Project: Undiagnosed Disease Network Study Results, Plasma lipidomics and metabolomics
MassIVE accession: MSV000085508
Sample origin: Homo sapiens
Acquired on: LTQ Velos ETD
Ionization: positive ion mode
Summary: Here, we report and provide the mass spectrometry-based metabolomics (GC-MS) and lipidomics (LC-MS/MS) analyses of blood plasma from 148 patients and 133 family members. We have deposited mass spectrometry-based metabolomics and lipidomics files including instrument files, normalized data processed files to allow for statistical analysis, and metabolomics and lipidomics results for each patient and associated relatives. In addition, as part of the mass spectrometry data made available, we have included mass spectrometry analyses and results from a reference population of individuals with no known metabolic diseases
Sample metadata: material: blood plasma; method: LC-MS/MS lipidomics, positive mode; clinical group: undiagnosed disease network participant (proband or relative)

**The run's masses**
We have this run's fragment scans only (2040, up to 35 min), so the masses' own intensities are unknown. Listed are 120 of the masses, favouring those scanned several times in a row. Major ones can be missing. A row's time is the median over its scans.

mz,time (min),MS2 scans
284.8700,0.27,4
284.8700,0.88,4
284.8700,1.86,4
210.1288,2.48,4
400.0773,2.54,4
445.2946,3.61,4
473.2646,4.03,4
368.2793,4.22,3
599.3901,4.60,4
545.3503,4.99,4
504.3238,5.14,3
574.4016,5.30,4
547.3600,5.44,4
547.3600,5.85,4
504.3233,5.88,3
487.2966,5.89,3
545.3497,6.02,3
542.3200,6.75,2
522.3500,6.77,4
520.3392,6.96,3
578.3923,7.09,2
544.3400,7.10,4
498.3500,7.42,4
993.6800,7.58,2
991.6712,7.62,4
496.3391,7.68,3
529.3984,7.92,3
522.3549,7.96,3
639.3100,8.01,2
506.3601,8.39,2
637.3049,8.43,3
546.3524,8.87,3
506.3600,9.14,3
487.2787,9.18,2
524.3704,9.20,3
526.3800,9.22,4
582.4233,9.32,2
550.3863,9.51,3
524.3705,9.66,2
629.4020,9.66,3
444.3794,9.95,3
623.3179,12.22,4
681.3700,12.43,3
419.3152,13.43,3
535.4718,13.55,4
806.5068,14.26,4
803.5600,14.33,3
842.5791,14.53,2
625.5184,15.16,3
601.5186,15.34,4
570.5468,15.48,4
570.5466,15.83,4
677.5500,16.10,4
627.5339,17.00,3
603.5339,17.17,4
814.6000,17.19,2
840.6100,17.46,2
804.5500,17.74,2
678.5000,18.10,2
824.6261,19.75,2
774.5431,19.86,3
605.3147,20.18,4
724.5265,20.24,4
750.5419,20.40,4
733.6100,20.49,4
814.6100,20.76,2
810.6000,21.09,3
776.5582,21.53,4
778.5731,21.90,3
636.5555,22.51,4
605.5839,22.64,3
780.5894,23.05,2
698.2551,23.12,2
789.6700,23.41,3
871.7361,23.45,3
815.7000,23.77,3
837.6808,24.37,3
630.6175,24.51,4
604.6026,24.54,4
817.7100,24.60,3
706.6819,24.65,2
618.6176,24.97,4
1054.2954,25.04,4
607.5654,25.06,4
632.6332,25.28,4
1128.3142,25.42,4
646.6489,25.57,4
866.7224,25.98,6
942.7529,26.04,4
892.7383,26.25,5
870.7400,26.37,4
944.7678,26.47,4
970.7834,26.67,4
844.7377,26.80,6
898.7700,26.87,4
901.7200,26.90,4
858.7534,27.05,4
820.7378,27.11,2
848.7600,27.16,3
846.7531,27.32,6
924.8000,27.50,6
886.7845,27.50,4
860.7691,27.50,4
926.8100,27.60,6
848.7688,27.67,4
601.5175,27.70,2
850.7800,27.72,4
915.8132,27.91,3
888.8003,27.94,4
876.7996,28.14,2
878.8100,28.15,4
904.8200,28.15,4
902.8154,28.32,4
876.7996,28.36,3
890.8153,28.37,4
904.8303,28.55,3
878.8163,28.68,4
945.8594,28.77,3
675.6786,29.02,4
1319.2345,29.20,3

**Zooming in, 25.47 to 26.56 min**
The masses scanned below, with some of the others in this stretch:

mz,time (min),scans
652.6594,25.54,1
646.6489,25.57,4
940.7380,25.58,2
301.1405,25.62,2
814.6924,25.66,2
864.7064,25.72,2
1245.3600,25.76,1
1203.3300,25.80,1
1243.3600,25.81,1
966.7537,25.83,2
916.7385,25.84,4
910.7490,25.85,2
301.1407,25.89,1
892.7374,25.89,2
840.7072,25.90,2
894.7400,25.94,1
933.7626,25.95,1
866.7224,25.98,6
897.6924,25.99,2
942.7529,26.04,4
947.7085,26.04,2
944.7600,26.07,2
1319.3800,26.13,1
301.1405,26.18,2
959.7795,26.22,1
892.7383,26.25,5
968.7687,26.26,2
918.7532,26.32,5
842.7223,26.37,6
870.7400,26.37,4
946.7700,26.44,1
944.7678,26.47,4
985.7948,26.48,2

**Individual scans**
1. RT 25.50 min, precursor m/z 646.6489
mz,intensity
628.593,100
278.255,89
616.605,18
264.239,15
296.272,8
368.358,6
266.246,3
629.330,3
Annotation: Composition C43H84NO2+; not identified further. This scan alone may not settle the call. Much of the strong signal is not assigned to this ion.

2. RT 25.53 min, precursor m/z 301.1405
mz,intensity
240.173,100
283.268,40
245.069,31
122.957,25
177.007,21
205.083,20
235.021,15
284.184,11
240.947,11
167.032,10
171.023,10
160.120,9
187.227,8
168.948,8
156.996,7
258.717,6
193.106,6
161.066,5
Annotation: Tentative composition C16H22NaO4+. This scan alone may not settle the call. Much of the strong signal is not assigned to this ion.

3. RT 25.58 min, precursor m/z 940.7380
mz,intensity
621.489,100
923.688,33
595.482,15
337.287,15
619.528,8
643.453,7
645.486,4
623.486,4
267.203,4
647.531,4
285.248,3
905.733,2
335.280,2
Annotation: Likely formula C61H94O6 ([M+NH4]+, ion C61H98NO6+). Class: Glycerolipids.
Peak formulas, by exact mass:
- 595.482 C35H65NO6+•
- 621.489 C41H65O4+

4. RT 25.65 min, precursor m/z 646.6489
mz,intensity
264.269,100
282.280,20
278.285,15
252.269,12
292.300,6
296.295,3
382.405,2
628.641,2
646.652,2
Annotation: The fragments point to ceramide: Cer 18:1;O2/25:0, C43H85NO3, [M+H-H2O]+.
Peak formulas, by exact mass:
- 252.269 C17H34N+
- 264.269 C18H34N+
- 278.285 C19H36N+
- 282.280 C18H36NO+
- 292.300 C20H38N+
- 646.652 precursor

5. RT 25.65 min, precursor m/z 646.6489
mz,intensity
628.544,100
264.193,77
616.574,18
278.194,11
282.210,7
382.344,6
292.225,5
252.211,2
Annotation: Composition C43H84NO2+; not identified further. This scan alone may not settle the call. Much of the strong signal is not assigned to this ion.

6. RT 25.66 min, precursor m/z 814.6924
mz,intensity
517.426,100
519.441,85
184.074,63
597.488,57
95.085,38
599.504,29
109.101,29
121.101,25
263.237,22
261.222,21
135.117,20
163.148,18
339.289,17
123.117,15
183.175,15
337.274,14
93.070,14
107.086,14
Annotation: Lipid: TG 48:5 (C51H88O6, [M+NH4]+).
Peak formulas, by exact mass:
- 93.070 C7H9+
- 95.085 C7H11+
- 107.086 C8H11+
- 109.101 C8H13+
- 121.101 C9H13+
- 123.117 C9H15+
- 135.117 C10H15+
- 163.148 C12H19+
- 183.175 C12H23O+
- 261.222 C18H29O+
- 263.237 C18H31O+
- 337.274 C21H37O3+
- 339.289 C21H39O3+
- 517.426 C33H57O4+
- 519.441 C33H59O4+
- 597.488 C39H65O4+
- 599.504 C39H67O4+

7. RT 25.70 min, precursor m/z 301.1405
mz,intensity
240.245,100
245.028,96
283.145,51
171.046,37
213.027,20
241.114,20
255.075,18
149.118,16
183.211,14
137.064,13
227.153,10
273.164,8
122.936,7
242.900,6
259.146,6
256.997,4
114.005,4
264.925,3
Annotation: Tentative composition C16H22NaO4+. This scan alone may not settle the call. Much of the strong signal is not assigned to this ion.

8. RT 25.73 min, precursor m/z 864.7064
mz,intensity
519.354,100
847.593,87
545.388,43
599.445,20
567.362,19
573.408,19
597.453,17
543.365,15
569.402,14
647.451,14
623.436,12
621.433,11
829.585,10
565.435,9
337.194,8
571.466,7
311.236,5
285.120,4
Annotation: Tentative composition C55H94NO6+.

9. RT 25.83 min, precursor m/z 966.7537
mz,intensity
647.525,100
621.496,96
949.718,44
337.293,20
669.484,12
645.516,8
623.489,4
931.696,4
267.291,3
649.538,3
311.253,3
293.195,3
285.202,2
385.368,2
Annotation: Composition C63H100NO6+; not identified further. Class: Glycerolipids.
Peak formulas, by exact mass:
- 621.496 C37H67NO6+•
- 647.525 C40H71O6+

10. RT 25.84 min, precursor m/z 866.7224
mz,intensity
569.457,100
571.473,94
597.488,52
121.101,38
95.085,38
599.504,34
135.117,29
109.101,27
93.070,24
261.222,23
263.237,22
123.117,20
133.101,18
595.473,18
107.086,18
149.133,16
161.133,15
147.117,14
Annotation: Level 3: TG 52:7 | C55H92O6 | [M+NH4]+.
Peak formulas, by exact mass:
- 93.070 C7H9+
- 95.085 C7H11+
- 107.086 C8H11+
- 109.101 C8H13+
- 121.101 C9H13+
- 123.117 C9H15+
- 133.101 C10H13+
- 135.117 C10H15+
- 147.117 C11H15+
- 149.133 C11H17+
- 161.133 C12H17+
- 261.222 C18H29O+
- 263.237 C18H31O+
- 569.457 C37H61O4+
- 571.473 C37H63O4+
- 595.473 C39H63O4+
- 597.488 C39H65O4+
- 599.504 C39H67O4+

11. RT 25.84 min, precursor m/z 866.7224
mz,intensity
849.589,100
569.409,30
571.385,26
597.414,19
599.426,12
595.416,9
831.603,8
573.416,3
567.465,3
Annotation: Composition C55H96NO6+; not identified further. This scan alone may not settle the call. Much of the strong signal is not assigned to this ion.

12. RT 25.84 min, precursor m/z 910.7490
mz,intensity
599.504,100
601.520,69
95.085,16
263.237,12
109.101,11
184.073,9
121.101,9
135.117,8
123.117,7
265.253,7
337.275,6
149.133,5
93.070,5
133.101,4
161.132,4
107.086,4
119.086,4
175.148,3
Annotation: Tentative composition C57H100NO7+.
Peak formulas, by exact mass:
- 93.070 C7H9+
- 95.085 C7H11+
- 109.101 C8H13+
- 121.101 C9H13+
- 123.117 C9H15+
- 133.101 C10H13+
- 135.117 C10H15+
- 149.133 C11H17+
- 161.132 C12H17+
- 263.237 C18H31O+
- 265.253 C18H33O+
- 599.504 C39H67O4+
- 601.520 C39H69O4+

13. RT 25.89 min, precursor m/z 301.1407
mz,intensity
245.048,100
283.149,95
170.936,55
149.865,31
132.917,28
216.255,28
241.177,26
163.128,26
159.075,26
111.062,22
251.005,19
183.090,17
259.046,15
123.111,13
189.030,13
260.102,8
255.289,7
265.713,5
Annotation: Tentative composition C16H22NaO4+. This scan alone may not settle the call. Much of the strong signal is not assigned to this ion.

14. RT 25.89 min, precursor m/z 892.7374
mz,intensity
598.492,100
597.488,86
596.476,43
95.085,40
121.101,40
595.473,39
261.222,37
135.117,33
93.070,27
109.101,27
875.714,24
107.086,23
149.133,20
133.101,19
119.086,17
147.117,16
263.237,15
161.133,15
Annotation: [M+NH4]+ of TG 54:8, C57H94O6 (rule-based lipid annotation).
Peak formulas, by exact mass:
- 93.070 C7H9+
- 95.085 C7H11+
- 107.086 C8H11+
- 109.101 C8H13+
- 119.086 C9H11+
- 121.101 C9H13+
- 133.101 C10H13+
- 135.117 C10H15+
- 147.117 C11H15+
- 149.133 C11H17+
- 161.133 C12H17+
- 261.222 C18H29O+
- 263.237 C18H31O+
- 595.473 C39H63O4+
- 597.488 C39H65O4+
- 875.714 C57H95O6+

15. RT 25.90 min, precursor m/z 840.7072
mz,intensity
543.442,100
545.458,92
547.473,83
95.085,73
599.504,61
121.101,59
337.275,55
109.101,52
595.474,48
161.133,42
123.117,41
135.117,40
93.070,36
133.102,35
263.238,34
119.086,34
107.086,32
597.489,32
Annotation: [M+NH4]+ of TG 50:6, C53H90O6 (rule-based lipid annotation).
Peak formulas, by exact mass:
- 93.070 C7H9+
- 95.085 C7H11+
- 107.086 C8H11+
- 109.101 C8H13+
- 119.086 C9H11+
- 121.101 C9H13+
- 123.117 C9H15+
- 133.102 C10H13+
- 135.117 C10H15+
- 161.133 C12H17+
- 263.238 C18H31O+
- 337.275 C21H37O3+
- 543.442 C35H59O4+
- 545.458 C35H61O4+
- 547.473 C35H63O4+
- 595.474 C39H63O4+
- 597.489 C39H65O4+
- 599.504 C39H67O4+

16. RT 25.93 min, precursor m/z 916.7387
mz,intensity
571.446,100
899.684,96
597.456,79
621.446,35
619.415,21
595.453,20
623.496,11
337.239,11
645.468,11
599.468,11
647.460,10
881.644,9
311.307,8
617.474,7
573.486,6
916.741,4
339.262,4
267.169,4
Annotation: Composition C59H98NO6+; not identified further. This scan alone may not settle the call.

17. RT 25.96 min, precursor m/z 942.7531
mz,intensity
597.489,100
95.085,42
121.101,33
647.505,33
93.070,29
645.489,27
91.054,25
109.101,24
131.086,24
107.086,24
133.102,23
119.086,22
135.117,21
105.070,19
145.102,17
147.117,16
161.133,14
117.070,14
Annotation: triacylglycerol; TG 58:11; C61H96O6; [M+NH4]+.
Peak formulas, by exact mass:
- 91.054 C7H7+
- 93.070 C7H9+
- 95.085 C7H11+
- 105.070 C8H9+
- 107.086 C8H11+
- 109.101 C8H13+
- 117.070 C9H9+
- 119.086 C9H11+
- 121.101 C9H13+
- 131.086 C10H11+
- 133.102 C10H13+
- 135.117 C10H15+
- 145.102 C11H13+
- 147.117 C11H15+
- 161.133 C12H17+
- 597.489 C39H65O4+
- 645.489 C43H65O4+
- 647.505 C43H67O4+

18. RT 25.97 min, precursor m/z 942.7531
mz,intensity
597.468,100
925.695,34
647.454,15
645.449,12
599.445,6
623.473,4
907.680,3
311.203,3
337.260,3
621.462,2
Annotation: Likely formula C61H96O6 ([M+NH4]+, ion C61H100NO6+). Class: Glycerolipids. This scan alone may not settle the call.
Peak formulas, by exact mass:
- 597.468 C42H61O2+
- 599.445 C41H59O3+
- 647.454 C41H61NO5+•

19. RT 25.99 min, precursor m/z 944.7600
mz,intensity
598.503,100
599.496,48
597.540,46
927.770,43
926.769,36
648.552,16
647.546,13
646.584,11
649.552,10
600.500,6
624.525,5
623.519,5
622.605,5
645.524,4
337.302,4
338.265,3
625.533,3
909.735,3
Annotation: Tentative composition C61H100NO6+. The selected precursor is its M+2 isotope peak.

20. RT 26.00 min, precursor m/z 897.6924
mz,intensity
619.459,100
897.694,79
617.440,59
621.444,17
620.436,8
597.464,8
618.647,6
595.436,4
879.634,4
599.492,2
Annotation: Composition C57H94NaO6+; not identified further. This scan alone may not settle the call. Much of the strong signal is not assigned to this ion.

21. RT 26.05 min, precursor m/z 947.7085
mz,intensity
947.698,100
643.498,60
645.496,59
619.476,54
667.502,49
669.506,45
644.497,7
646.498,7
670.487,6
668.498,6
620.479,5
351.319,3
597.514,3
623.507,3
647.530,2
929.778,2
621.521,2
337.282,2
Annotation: Appears at about the same time as scan 17, and the two masses fit one molecule, C61H96O6, as [M+NH4]+ there and [M+Na]+ here. The ion is then C61H96NaO6+.

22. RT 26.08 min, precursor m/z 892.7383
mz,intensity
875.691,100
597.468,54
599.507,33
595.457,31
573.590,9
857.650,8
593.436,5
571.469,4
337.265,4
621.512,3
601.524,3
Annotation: Tentative composition C57H98NO6+.

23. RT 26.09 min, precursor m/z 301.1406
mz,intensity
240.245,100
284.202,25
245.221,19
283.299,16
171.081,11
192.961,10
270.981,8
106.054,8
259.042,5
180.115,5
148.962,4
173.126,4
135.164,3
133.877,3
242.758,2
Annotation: Tentative composition C16H22NaO4+. This scan alone may not settle the call. Much of the strong signal is not assigned to this ion.

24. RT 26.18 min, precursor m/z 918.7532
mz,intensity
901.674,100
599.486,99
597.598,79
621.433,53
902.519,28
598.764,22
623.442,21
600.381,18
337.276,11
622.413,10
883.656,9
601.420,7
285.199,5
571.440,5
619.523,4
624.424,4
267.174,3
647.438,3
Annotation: Tentative composition C59H100NO6+.

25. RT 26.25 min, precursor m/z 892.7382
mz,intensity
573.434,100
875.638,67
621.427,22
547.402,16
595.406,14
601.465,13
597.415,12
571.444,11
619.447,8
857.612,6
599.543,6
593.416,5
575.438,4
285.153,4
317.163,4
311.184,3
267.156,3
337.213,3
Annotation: Tentative composition C57H98NO6+.

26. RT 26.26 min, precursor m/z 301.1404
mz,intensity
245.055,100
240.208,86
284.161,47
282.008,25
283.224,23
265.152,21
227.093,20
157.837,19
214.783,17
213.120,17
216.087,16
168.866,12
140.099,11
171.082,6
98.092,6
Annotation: Tentative composition C16H22NaO4+. This scan alone may not settle the call. Much of the strong signal is not assigned to this ion.

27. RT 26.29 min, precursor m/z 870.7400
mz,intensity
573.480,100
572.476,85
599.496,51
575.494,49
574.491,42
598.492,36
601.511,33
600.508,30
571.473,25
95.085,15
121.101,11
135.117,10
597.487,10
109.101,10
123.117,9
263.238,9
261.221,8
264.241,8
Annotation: Small ions: 135.117 C10H15+, 123.117 C9H15+, 121.101 C9H13+, 109.101 C8H13+, 95.085 C7H11+.

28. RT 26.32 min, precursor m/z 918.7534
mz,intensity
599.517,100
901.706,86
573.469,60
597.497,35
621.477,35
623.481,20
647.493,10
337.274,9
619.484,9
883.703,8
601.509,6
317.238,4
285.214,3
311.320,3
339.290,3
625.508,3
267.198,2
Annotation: Composition C59H100NO6+; not identified further.

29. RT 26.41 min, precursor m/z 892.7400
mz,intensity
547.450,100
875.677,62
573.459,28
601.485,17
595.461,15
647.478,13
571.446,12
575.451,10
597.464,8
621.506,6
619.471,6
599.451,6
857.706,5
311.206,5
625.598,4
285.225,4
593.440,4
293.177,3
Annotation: Tentative composition C57H98NO6+.
Peak formulas, by exact mass:
- 547.450 C38H59O2+
- 595.461 C38H61NO4+•
- 601.485 C41H63NO2+•
- 619.471 C41H63O4+

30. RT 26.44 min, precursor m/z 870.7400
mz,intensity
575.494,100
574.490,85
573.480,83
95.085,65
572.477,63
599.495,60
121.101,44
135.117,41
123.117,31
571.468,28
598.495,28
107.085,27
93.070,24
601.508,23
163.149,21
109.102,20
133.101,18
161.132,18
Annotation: Small ions: 163.149 C12H19+, 135.117 C10H15+, 123.117 C9H15+, 121.101 C9H13+, 95.085 C7H11+, 93.070 C7H9+.

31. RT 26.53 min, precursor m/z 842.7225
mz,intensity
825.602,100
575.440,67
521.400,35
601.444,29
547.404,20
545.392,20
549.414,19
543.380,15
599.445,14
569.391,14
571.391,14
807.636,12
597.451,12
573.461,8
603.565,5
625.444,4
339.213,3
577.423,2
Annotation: Tentative composition C53H96NO6+. Much of the strong signal is not assigned to this ion.

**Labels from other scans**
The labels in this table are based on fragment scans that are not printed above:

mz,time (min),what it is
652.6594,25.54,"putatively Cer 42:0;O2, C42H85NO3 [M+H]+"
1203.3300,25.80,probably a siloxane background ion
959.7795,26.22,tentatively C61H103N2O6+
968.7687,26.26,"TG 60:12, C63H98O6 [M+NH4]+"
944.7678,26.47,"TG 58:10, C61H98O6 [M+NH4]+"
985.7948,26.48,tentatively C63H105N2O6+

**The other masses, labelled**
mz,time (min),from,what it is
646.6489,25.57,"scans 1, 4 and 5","Cer 18:1;O2/25:0, C43H85NO3 [M+H-H2O]+"
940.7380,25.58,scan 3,probably C61H94O6 [M+NH4]+
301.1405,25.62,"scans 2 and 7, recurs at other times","tentatively C16H22NaO4+ (the spectrum may be mixed) (perhaps background, or a peak's tail)"
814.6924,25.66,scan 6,"TG 48:5, C51H88O6 [M+NH4]+"
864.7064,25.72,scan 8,tentatively C55H94NO6+
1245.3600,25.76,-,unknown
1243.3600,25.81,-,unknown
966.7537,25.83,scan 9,C63H100NO6+
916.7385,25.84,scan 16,probably C59H98NO6+
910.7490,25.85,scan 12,tentatively C57H100NO7+
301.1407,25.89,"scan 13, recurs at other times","tentatively C16H22NaO4+ (the spectrum may be mixed) (perhaps background, or a peak's tail)"
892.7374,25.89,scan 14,"TG 54:8, C57H94O6 [M+NH4]+"
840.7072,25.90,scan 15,"TG 50:6, C53H90O6 [M+NH4]+"
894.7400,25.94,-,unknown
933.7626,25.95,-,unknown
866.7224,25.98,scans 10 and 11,"TG 52:7, C55H92O6 [M+NH4]+"
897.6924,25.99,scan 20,probably C57H94NaO6+ (the spectrum may be mixed)
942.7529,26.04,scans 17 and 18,"TG 58:11, C61H96O6 [M+NH4]+"
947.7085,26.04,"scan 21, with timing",probably [M+Na]+ of the molecule that gives 942.7529 (TG 58:11)
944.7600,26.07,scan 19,perhaps an isotope peak of C61H100NO6+
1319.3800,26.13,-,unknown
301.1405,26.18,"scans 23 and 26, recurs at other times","tentatively C16H22NaO4+ (the spectrum may be mixed) (perhaps background, or a peak's tail)"
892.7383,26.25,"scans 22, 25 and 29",tentatively C57H98NO6+
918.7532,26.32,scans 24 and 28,tentatively C59H100NO6+
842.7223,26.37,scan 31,tentatively C53H96NO6+ (the spectrum may be mixed)
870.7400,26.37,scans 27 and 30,unknown
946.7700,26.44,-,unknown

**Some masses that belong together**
- At 26.04 min, 2 masses probably come from one molecule, TG 58:11 (C61H96O6): 942.7529 [M+NH4]+ and 947.7085 [M+Na]+.